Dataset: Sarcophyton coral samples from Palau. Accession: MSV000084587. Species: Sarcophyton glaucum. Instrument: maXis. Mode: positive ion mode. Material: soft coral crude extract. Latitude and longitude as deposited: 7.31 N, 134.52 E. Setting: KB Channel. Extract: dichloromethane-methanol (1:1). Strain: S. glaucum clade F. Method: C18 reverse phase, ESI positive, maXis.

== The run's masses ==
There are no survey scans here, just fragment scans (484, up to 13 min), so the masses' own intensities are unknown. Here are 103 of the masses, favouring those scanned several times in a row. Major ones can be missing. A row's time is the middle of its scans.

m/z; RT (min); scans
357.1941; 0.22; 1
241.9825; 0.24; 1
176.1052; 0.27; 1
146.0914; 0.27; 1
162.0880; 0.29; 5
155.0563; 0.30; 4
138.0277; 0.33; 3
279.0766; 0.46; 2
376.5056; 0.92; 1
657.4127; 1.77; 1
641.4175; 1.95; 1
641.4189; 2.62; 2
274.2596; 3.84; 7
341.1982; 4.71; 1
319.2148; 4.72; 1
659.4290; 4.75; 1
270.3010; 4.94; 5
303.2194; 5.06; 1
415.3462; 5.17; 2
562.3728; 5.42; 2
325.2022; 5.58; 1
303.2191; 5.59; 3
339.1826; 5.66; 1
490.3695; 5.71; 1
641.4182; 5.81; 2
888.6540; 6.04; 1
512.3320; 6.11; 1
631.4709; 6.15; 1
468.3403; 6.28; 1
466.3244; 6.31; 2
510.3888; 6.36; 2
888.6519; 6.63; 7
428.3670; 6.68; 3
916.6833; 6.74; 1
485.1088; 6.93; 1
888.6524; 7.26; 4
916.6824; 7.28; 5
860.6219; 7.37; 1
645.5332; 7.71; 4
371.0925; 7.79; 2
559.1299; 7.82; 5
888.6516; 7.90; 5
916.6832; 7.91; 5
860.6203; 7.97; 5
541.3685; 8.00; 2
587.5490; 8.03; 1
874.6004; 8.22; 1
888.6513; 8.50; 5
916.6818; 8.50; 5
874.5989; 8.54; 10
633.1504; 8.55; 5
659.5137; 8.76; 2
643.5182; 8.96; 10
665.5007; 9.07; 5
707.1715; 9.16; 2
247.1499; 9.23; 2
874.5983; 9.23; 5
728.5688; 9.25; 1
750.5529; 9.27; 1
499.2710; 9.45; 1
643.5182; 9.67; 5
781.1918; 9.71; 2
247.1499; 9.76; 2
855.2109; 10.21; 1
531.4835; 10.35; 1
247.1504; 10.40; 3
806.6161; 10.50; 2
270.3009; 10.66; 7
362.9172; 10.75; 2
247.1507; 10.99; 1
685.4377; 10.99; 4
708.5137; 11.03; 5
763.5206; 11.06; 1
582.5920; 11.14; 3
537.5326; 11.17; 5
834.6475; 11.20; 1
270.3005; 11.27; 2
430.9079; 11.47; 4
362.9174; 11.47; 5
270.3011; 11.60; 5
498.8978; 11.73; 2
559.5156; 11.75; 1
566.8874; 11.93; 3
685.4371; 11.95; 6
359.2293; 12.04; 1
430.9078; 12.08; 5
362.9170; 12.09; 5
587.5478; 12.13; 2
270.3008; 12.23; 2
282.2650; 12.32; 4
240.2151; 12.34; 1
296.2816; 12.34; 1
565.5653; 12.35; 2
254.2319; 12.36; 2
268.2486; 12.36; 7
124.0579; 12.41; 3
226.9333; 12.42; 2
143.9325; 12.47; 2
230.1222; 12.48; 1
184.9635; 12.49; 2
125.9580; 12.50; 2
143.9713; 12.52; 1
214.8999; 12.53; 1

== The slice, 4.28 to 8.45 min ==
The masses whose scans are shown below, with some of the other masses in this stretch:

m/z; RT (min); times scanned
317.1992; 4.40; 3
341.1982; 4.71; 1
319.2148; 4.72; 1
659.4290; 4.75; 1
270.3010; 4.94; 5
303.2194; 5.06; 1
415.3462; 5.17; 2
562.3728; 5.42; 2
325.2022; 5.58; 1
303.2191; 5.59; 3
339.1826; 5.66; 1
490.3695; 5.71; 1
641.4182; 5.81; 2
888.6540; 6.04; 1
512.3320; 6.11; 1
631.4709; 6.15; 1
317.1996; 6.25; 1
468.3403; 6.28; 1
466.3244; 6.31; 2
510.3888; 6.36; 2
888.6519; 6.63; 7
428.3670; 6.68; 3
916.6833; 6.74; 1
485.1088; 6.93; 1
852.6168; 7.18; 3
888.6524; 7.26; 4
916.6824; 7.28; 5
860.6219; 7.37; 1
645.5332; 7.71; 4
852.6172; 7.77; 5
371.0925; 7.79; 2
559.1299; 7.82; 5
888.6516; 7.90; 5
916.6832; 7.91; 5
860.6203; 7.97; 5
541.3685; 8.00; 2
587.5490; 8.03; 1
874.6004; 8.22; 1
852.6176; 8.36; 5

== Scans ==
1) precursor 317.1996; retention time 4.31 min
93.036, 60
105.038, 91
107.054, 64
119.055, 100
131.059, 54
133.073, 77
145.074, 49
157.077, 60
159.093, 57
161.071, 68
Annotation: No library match. Formula: undetermined.

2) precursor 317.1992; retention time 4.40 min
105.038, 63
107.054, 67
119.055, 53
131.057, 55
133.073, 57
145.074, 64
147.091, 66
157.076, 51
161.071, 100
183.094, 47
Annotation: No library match. Formula: undetermined. By mass alone: 157.076 C10H9N2+.

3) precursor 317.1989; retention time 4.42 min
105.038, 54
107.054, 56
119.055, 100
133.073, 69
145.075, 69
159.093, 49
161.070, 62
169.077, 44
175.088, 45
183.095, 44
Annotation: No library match. Formula: undetermined.

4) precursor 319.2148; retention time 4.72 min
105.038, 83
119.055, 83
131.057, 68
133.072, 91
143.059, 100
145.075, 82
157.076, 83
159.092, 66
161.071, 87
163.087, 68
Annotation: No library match. Formula: undetermined. By mass alone: 159.092 C10H11N2+, 157.076 C10H9N2+. Possible markers: 159.092 (tryptophan immonium).

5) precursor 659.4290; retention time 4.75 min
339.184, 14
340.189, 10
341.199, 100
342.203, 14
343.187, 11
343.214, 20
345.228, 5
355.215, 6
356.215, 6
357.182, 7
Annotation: Tentative composition C40H60NaO6+. This ion alone may not settle the call.

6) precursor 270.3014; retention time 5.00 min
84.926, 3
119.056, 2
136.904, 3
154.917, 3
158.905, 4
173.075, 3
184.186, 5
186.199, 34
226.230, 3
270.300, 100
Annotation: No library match. Formula: undetermined.

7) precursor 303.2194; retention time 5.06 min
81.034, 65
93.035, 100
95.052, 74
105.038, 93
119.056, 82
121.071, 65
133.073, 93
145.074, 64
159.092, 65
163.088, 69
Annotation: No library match. Formula: undetermined. By mass alone: 81.034 C5H5O+.

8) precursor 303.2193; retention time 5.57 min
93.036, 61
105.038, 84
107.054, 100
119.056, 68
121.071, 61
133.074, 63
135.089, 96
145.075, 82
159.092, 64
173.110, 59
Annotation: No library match. Formula: undetermined.

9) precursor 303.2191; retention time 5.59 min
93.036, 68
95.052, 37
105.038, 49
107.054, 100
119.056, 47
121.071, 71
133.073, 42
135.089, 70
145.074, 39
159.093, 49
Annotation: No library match. Formula: undetermined.

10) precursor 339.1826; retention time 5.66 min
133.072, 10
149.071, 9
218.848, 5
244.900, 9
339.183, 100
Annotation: Tentative composition C19H23N4O2+.
Peak formulas, by exact mass:
149.071 = C8H9N2O+
339.183 = precursor
Chance of each structure for C19H22N4O2 [M+H]+:
CC1CN(C(=O)c2cc(C3CC3)nn2C)c2ccccc2N(C)C1=O 0.12
none of these 0.88

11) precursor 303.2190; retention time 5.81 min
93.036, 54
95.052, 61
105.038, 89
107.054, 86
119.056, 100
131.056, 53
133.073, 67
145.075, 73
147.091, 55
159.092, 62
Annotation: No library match. Formula: undetermined. By mass alone: 159.092 C10H11N2+. Possible markers: 159.092 (tryptophan immonium).

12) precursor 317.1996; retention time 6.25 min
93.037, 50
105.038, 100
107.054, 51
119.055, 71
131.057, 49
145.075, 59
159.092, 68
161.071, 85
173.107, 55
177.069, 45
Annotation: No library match. Formula: undetermined. By mass alone: 173.107 C11H13N2+, 159.092 C10H11N2+. Possible markers: 159.092 (tryptophan immonium).

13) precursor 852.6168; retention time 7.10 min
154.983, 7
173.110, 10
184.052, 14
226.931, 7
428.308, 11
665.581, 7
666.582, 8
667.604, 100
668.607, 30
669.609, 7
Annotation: Tentative composition C48H87NO9P+.
Peak formulas, by exact mass:
667.604 = C45H79O3+

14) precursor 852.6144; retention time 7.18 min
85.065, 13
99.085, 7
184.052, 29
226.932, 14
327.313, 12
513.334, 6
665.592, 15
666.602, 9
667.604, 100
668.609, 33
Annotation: Tentative composition C48H87NO9P+.
Peak formulas, by exact mass:
85.065 = C5H9O+
513.334 = C28H50O6P+
666.602 = C41H80NO5+
667.604 = C45H79O3+

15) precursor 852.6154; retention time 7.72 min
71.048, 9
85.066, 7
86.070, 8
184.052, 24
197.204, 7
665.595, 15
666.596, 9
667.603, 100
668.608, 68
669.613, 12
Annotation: Tentative composition C48H87NO9P+.
Peak formulas, by exact mass:
71.048 = C4H7O+
666.596 = C41H81NO3P+
667.603 = C45H79O3+
668.608 = C41H83NO3P+

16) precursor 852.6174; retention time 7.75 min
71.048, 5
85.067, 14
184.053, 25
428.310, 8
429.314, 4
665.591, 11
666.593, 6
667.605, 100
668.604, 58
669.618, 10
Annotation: Tentative composition C48H87NO9P+.
Peak formulas, by exact mass:
71.048 = C4H7O+
429.314 = C31H41O+
666.593 = C41H81NO3P+
667.605 = C45H79O3+
669.618 = C45H81O3+

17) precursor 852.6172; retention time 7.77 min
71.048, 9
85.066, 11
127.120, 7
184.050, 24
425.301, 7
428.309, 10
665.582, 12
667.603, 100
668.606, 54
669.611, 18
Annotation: Tentative composition C48H87NO9P+.
Peak formulas, by exact mass:
71.048 = C4H7O+
425.301 = C21H46O6P+
665.582 = C38H82O6P+
667.603 = C45H79O3+

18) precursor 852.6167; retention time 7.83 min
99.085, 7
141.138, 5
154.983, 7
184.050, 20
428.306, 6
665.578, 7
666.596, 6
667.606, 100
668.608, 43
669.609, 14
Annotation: Tentative composition C48H87NO9P+.

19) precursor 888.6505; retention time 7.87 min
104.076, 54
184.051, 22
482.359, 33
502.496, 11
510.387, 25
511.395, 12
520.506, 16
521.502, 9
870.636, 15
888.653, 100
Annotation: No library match. Formula: undetermined. Losses from the precursor: H2O to 870.636.

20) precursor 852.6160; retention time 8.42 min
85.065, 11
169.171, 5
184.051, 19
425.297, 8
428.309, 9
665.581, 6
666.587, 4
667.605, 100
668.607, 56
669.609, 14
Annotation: Tentative composition C48H87NO9P+.

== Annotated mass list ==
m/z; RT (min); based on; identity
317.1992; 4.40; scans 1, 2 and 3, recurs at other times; no label (perhaps background, or a peak's tail)
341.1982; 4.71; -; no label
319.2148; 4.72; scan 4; no label
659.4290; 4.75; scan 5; tentatively C40H60NaO6+
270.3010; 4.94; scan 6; no label
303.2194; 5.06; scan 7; no label
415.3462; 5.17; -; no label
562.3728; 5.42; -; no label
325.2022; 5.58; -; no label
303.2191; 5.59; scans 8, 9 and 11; no label
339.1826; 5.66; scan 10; tentatively C19H23N4O2+
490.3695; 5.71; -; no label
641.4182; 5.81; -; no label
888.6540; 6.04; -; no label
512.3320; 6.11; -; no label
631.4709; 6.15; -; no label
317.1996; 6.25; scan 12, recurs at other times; no label (perhaps background, or a peak's tail)
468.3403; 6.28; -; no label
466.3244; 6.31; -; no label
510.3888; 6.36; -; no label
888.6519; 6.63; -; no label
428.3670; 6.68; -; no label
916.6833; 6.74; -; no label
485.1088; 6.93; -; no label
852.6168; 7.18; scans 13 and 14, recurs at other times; tentatively C48H87NO9P+ (perhaps background, or a peak's tail)
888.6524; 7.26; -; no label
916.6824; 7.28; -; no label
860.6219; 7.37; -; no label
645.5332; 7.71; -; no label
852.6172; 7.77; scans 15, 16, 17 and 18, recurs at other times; tentatively C48H87NO9P+ (perhaps background, or a peak's tail)
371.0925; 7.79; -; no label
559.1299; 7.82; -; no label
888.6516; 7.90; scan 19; no label
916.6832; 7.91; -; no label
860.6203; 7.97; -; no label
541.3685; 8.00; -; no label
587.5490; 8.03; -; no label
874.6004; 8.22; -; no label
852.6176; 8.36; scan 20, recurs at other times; tentatively C48H87NO9P+ (perhaps background, or a peak's tail)